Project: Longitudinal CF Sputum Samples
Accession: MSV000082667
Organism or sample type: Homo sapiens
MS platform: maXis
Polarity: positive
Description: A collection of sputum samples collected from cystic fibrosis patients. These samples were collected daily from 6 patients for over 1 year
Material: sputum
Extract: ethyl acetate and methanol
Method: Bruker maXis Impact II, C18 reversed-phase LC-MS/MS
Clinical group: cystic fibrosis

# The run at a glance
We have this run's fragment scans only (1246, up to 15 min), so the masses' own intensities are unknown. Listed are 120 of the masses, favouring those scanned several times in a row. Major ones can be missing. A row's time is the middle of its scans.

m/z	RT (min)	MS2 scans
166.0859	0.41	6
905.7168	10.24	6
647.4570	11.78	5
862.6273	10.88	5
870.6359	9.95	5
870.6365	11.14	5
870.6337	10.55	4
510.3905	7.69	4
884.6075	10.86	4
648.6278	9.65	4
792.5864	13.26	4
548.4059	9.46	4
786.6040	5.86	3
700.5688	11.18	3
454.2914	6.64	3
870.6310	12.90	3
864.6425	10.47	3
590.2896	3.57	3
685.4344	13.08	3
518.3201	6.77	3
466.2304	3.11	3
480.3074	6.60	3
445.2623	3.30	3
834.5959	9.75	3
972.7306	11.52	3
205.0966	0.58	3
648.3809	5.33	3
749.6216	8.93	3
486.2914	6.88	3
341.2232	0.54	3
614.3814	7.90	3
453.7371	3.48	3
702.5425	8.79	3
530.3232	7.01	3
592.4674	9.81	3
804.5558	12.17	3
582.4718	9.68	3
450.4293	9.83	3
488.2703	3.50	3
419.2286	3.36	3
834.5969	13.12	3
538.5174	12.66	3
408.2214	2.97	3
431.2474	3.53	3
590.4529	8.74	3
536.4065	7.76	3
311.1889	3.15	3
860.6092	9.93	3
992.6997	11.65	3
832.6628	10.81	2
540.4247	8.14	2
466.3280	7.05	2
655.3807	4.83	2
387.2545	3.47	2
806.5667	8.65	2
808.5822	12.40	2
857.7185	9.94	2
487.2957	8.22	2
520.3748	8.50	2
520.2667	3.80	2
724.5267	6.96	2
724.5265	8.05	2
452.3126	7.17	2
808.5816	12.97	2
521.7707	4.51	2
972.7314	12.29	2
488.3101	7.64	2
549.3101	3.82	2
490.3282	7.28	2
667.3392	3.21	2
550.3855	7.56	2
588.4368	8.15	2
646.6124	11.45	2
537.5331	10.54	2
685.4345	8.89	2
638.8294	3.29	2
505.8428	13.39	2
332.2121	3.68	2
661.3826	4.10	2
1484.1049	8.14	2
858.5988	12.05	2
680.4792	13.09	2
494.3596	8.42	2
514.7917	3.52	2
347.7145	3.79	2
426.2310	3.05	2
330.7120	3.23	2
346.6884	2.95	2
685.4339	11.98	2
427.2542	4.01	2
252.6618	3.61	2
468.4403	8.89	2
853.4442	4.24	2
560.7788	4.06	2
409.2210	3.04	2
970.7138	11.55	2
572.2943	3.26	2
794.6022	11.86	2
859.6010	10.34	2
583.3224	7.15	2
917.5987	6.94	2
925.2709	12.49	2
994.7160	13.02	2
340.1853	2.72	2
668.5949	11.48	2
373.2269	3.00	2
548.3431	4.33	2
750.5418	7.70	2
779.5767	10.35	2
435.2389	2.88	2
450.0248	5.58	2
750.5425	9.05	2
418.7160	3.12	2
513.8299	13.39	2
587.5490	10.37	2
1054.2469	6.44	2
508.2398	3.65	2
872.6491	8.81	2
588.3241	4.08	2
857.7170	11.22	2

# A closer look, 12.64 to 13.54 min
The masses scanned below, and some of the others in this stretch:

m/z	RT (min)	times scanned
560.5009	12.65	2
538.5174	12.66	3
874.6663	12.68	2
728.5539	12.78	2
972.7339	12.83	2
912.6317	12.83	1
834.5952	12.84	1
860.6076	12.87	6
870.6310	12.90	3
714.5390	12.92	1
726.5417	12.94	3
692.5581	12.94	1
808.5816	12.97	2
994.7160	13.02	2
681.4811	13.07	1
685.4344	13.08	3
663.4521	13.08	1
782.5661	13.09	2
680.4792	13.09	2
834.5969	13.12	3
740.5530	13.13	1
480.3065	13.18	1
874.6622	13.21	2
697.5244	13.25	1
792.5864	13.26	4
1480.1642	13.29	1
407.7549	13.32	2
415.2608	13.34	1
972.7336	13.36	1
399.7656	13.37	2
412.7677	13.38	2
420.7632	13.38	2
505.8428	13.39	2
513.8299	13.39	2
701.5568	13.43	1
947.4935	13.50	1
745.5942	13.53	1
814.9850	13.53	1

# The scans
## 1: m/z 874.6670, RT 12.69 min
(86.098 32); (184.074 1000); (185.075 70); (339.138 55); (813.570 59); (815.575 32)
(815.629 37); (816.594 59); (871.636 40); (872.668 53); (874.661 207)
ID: Likely formula C52H92NO7P ([M+H]+, ion C52H93NO7P+). A better scan would help confirm this.

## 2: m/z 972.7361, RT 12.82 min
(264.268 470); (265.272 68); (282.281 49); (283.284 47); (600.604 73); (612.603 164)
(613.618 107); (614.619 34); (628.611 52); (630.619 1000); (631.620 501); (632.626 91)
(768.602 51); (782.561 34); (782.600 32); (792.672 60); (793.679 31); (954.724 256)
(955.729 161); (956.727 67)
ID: Composition C54H102NO13+; not identified further.

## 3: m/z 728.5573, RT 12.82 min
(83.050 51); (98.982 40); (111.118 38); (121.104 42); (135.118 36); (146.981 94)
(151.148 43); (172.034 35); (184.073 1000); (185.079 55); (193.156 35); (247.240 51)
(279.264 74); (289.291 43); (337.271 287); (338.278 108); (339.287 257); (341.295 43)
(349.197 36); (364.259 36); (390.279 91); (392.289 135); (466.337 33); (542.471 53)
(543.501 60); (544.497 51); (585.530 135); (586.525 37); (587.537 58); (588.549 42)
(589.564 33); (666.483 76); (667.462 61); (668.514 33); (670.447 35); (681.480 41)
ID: Tentative composition C41H79NO7P+.
Assigned peaks: 666.483 C38H69NO6P+ | 587.537 C39H71O3+ (loss of C2H8NO4P) | 392.289 C24H40O4+• | 390.279 C27H36NO+ | 339.287 C21H39O3+ | 151.148 C11H19+

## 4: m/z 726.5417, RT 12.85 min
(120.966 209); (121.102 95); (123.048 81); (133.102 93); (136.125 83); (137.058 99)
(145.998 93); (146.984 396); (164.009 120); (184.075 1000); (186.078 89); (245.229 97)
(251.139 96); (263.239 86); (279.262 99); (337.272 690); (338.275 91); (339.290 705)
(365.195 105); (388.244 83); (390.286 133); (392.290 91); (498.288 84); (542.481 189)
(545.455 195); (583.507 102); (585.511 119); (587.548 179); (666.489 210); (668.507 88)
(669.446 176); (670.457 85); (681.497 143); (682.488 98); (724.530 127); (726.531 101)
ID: Tentatively the lipid PE O-36:4 (C41H76NO7P, [M+H]+).
Assigned peaks: 585.511 C38H67NO3+• | 583.507 C39H67O3+ | 545.455 C35H61O4+ (loss of C6H16NO3P) | 392.290 C20H43NO4P+ | 388.244 C16H39NO7P+ | 339.290 C24H37N+• | 337.272 C21H37O3+ | 251.139 C11H24O4P+ | 146.984 C4H4O4P+ | 137.058 C8H9O2+ | 133.102 C10H13+

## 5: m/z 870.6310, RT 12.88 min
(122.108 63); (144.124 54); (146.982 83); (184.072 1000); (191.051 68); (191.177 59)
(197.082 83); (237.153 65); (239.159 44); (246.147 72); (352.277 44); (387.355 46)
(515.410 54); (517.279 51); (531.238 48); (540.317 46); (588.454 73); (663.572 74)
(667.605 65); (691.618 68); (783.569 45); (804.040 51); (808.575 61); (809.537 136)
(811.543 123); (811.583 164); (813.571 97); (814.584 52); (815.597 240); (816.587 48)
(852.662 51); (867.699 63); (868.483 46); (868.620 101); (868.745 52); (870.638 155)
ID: Tentative composition C50H90NNaO7P+. This ion alone may not settle the call.
Assigned peaks: 870.638 C50H90NNaO7P+ precursor | 813.571 C47H83NaO7P+ (loss of C3H7N) | 811.583 C47H83NNaO6P+• | 783.569 C48H80O6P+ | 588.454 C36H63NO3P+ | 515.410 C33H55O4+ | 246.147 C15H20NO2+ | 146.982 C2H5NaO4P+

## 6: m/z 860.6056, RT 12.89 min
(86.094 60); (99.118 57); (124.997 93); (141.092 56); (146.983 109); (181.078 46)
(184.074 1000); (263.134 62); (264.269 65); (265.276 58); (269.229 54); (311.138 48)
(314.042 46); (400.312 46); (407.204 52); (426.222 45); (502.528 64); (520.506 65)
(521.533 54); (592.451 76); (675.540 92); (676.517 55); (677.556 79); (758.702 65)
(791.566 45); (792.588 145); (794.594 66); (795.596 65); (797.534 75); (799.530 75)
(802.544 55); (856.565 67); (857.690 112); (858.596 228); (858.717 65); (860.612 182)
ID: Tentative composition C50H85NO8P+. The selected precursor is its M+2 isotope peak.

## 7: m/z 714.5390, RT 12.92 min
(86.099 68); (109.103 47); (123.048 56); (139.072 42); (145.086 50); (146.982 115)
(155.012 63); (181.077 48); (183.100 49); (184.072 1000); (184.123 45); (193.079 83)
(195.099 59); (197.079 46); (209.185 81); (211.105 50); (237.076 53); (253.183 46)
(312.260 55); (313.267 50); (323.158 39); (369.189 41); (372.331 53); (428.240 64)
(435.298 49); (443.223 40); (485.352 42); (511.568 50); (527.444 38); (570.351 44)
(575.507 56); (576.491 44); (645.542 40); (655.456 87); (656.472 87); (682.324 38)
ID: Composition C38H78NNaO7P+; not identified further. Class: Glycerophospholipids. This ion alone may not settle the call.
Assigned peaks: 195.099 C9H16NaO3+ | 183.100 C10H15O3+ | 145.086 C7H13O3+ | 139.072 C6H12NaO2+

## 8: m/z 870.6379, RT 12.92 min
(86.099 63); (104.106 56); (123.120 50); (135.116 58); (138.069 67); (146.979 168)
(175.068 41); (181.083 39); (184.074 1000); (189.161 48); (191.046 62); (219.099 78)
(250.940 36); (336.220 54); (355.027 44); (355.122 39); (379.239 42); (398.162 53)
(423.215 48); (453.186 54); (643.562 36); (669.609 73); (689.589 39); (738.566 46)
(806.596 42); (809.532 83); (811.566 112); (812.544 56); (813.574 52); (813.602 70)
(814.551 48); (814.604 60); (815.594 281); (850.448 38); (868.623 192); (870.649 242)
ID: Losses from the precursor: C3H9N to 811.566. Fragments with one fitting formula: 104.106 C5H14NO+.

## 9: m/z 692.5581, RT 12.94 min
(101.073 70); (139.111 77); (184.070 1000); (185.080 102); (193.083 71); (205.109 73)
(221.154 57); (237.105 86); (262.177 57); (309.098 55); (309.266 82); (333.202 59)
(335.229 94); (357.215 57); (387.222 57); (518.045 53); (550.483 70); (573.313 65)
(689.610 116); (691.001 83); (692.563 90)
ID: Composition C38H79NO7P+; not identified further.

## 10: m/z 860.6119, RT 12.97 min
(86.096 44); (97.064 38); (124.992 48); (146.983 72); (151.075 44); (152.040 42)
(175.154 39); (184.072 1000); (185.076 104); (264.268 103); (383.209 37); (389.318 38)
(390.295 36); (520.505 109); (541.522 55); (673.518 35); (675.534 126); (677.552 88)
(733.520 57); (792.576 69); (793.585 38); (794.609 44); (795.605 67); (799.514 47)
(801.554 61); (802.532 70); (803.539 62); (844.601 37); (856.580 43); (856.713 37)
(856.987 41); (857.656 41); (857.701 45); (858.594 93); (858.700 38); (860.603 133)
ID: Tentative composition C50H87NO8P+.
Assigned peaks: 675.534 C45H71O4+ | 264.268 C18H34N+ | 151.075 C9H11O2+ | 146.983 C4H4O4P+ | 86.096 C5H12N+

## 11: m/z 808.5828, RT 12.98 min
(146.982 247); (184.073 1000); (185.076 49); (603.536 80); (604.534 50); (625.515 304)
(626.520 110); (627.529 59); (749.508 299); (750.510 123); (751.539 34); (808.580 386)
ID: Tentative composition C44H84NNaO8P+. A better scan would help confirm this.
Assigned peaks: 808.580 C44H84NNaO8P+ precursor | 749.508 C41H75NaO8P+ (loss of C3H9N) | 627.529 C39H72NaO4+ (loss of C5H12NO4P) | 146.982 C2H5NaO4P+

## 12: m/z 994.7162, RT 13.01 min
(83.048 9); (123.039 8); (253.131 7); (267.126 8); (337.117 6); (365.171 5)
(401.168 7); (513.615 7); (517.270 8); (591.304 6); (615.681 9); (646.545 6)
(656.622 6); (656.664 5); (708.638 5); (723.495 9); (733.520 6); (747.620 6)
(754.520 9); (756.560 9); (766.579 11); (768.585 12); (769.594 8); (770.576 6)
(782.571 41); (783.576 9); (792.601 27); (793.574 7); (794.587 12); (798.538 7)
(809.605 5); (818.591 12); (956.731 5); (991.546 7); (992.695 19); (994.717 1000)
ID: Tentatively the lipid Hex2Cer 42:2;O2 (C54H101NO13, [M+Na]+). This ion alone may not settle the call.
Assigned peaks: 994.717 C54H101NNaO13+ precursor | 818.591 C42H85NNaO12+ (loss of C12H16O) | 782.571 C42H81NNaO10+ | 769.594 C46H82NaO7+ | 733.520 C41H74NaO9+ | 708.638 C46H85NaO3+• | 656.664 C43H87NNaO+ | 401.168 C18H27NO9+• | 83.048 C5H7O+

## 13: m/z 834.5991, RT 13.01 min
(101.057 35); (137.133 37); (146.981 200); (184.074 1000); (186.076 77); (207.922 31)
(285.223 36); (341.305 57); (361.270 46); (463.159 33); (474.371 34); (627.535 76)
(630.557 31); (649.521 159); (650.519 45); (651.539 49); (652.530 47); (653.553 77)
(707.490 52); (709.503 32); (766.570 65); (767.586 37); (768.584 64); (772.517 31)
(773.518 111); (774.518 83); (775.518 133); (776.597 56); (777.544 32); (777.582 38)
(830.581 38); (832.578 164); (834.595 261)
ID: Composition C48H85NO8P+; not identified further. A better scan would help confirm this.

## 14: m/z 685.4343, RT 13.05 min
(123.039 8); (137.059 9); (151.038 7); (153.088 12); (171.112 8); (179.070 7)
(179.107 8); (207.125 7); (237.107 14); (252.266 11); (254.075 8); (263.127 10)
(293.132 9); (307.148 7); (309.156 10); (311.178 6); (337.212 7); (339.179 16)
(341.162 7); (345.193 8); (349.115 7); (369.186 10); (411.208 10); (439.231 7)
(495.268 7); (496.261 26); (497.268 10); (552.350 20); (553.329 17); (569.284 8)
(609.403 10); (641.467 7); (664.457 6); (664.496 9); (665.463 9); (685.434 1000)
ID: Tentative composition C42H63NaO4P+. This ion alone may not settle the call.

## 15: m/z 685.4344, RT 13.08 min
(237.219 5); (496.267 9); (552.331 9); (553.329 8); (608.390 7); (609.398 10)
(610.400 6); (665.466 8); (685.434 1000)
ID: Tentative composition C42H63NaO4P+. This ion alone may not settle the call.

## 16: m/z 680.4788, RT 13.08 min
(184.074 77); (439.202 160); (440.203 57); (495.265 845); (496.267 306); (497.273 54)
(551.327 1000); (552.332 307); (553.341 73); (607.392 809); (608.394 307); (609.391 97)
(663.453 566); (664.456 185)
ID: Likely Tris(2,4-di-tert-butylphenyl)phosphate, CC(C)(C)c1ccc(OP(=O)(Oc2ccc(C(C)(C)C)cc2C(C)(C)C)Oc2ccc(C(C)(C)C)cc2C(C)(C)C)c(C(C)(C)C)c1 or a close isomer (C42H63O4P, [M+NH4]+). Class: Organic phosphoric acids and derivatives.
Candidates for C42H63O4P [M+NH4]+, with the chance of each: Tris(2,4-di-tert-butylphenyl)phosphate, CC(C)(C)c1ccc(OP(=O)(Oc2ccc(C(C)(C)C)cc2C(C)(C)C)Oc2ccc(C(C)(C)C)cc2C(C)(C)C)c(C(C)(C)C)c1 (0.40) | none of these (0.60)
Assigned peaks: 663.453 C42H64O4P+ (loss of NH3) | 553.341 C34H50O4P+ (loss of C8H17N) | 551.327 C34H48O4P+ (loss of C8H19N) | 495.265 C30H40O4P+ (loss of C12H27N) | 439.202 C26H32O4P+

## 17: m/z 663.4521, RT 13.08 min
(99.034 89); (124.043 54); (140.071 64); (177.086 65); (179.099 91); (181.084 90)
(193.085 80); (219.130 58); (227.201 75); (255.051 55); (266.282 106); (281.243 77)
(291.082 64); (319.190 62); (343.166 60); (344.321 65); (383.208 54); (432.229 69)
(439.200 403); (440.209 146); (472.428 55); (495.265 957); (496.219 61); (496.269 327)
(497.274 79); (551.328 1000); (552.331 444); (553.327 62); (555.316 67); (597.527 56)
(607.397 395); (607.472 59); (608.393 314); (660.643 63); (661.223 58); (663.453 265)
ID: Appears at about the same time as scan 16, and together they fit one molecule, C42H63O4P, as [M+NH4]+ there and [M+H]+ here. Likely Tris(2,4-di-tert-butylphenyl)phosphate, CC(C)(C)c1ccc(OP(=O)(Oc2ccc(C(C)(C)C)cc2C(C)(C)C)Oc2ccc(C(C)(C)C)cc2C(C)(C)C)c(C(C)(C)C)c1 or a close isomer (C42H63O4P, [M+H]+). Class: Organic phosphoric acids and derivatives.
Candidates for C42H63O4P [M+H]+, with the chance of each: Tris(2,4-di-tert-butylphenyl)phosphate, CC(C)(C)c1ccc(OP(=O)(Oc2ccc(C(C)(C)C)cc2C(C)(C)C)Oc2ccc(C(C)(C)C)cc2C(C)(C)C)c(C(C)(C)C)c1 (0.40) | none of these (0.60)
Assigned peaks: 663.453 C42H64O4P+ precursor | 551.328 C34H48O4P+ (loss of C8H16) | 495.265 C30H40O4P+ (loss of C12H24) | 440.209 C26H33O4P+•

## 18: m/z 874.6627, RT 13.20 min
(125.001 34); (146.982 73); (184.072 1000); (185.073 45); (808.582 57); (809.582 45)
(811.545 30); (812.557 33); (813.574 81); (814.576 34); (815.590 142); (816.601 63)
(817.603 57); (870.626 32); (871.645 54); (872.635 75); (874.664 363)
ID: Tentatively the lipid PC O-44:7 (C52H92NO7P, [M+H]+). A better scan would help confirm this.
Assigned peaks: 874.664 C52H93NO7P+ precursor | 815.590 C49H84O7P+ (loss of C3H9N)

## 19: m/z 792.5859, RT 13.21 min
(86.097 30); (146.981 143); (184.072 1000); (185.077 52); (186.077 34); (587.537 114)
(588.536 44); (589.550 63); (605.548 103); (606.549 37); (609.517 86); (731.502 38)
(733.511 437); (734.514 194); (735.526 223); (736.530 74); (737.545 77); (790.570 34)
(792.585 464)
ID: Losses from the precursor: C3H9N to 733.511. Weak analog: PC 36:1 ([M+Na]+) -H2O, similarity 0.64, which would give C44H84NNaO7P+.

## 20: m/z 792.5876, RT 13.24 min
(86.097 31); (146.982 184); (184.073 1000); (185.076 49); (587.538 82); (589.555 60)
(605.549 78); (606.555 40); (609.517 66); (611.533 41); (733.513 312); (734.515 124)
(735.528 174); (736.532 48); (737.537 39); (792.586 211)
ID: Tentative composition C46H83NO7P+. This ion alone may not settle the call.
Assigned peaks: 792.586 C46H83NO7P+ precursor | 735.528 C43H76O7P+ (loss of C3H7N) | 733.513 C43H74O7P+ (loss of C3H9N) | 609.517 C34H74O6P+ (loss of C12H9NO) | 606.555 C35H77NO4P+ (loss of C11H6O3) | 605.549 C39H73O4+ (loss of C7H10NO3P) | 587.538 C39H71O3+

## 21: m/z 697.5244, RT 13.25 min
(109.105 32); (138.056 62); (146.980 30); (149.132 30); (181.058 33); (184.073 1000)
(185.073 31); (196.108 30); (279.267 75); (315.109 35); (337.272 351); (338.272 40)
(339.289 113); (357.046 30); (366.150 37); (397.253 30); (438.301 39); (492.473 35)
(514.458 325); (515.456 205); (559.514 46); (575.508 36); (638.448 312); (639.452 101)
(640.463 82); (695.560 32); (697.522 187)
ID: Composition C37H75N2NaO6P+; not identified further.
Assigned peaks: 697.522 C37H75N2NaO6P+ precursor | 638.448 C34H66NNaO6P+ (loss of C3H9N) | 559.514 C34H68N2NaO2+ (loss of C3H7O4P) | 337.272 C21H37O3+ | 279.267 C19H35O+

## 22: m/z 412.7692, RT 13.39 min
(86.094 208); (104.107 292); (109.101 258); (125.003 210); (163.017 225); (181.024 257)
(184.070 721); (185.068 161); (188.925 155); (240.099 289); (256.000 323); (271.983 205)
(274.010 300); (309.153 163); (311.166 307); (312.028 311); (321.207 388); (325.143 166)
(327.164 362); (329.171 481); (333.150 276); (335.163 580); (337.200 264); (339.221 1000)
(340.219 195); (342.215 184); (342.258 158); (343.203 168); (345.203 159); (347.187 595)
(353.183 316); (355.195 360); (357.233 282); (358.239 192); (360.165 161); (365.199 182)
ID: Fragments with one fitting formula: 109.101 C8H13+, 104.107 C5H14NO+.

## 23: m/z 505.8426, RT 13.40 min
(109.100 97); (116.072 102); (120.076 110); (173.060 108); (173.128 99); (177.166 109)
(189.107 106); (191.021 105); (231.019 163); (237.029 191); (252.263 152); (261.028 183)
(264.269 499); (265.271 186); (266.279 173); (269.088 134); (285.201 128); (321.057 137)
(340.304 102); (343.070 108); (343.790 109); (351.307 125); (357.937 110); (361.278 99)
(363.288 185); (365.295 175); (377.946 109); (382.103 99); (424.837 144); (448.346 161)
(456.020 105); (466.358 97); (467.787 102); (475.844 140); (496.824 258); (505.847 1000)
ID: Losses from the precursor: C6H10O5 to 343.790. Fragments with one fitting formula: 173.128 C8H17N2O2+.

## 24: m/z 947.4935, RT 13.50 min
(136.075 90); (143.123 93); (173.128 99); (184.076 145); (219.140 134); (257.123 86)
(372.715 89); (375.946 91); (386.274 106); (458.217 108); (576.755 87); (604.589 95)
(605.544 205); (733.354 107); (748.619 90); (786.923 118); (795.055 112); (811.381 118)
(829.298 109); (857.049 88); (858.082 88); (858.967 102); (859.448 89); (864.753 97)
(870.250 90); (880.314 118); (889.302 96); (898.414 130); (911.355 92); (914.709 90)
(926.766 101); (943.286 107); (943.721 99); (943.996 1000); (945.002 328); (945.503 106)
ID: Fragments with one fitting formula: 173.128 C8H17N2O2+, 136.075 C8H10NO+.

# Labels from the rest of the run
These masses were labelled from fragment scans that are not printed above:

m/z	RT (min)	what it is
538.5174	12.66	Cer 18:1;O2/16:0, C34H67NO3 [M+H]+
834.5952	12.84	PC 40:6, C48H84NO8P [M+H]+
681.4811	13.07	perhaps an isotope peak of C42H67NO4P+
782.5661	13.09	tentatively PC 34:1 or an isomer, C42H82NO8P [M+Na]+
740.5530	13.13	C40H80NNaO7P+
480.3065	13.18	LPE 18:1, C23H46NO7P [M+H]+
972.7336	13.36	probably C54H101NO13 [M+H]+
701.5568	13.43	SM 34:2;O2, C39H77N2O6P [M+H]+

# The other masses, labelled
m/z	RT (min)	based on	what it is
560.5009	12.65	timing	probably [M+Na]+ of the molecule that gives 538.5174 (Cer 18:1;O2/16:0)
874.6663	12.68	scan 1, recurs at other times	probably C52H92NO7P [M+H]+ (perhaps background, or a peak's tail)
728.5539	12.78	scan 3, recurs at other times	tentatively C41H79NO7P+ (perhaps background, or a peak's tail)
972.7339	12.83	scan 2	probably C54H102NO13+
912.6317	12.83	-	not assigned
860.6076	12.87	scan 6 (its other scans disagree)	perhaps an isotope peak of C50H85NO8P+
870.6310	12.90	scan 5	tentatively C50H90NNaO7P+
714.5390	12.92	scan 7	probably C38H78NNaO7P+
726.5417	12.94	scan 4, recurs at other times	tentatively PE O-36:4, C41H76NO7P [M+H]+ (perhaps background, or a peak's tail)
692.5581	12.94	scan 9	probably C38H79NO7P+
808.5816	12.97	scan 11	tentatively C44H84NNaO8P+
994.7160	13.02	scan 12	tentatively Hex2Cer 42:2;O2, C54H101NO13 [M+Na]+
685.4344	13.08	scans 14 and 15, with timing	probably [M+Na]+ of the molecule that gives 663.4521 (likely Tris(2,4-di-tert-butylphenyl)phosphate or an isomer), usually a lab contaminant
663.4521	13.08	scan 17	likely Tris(2,4-di-tert-butylphenyl)phosphate or an isomer, C42H63O4P [M+H]+, usually a lab contaminant
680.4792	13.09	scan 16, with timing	probably [M+NH4]+ of the molecule that gives 663.4521 (likely Tris(2,4-di-tert-butylphenyl)phosphate or an isomer), usually a lab contaminant
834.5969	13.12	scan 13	probably C48H85NO8P+
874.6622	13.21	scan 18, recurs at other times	tentatively PC O-44:7, C52H92NO7P [M+H]+ (perhaps background, or a peak's tail)
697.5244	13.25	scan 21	C37H75N2NaO6P+
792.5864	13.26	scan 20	tentatively C46H83NO7P+
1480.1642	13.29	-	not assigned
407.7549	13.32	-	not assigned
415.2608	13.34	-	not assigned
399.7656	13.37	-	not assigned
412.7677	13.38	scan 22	not assigned
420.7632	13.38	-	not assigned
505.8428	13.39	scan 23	not assigned
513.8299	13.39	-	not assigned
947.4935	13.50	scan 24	not assigned
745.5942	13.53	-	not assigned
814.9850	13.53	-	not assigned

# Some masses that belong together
- At 12.66 min, 2 masses probably come from one molecule, Cer 18:1;O2/16:0 (C34H67NO3): 538.5174 [M+H]+ and 560.5009 [M+Na]+.
- At 13.08 min, 3 masses probably come from one molecule, likely Tris(2,4-di-tert-butylphenyl)phosphate or an isomer (C42H63O4P), usually a lab contaminant: 663.4521 [M+H]+, 685.4344 [M+Na]+ and 680.4792 [M+NH4]+.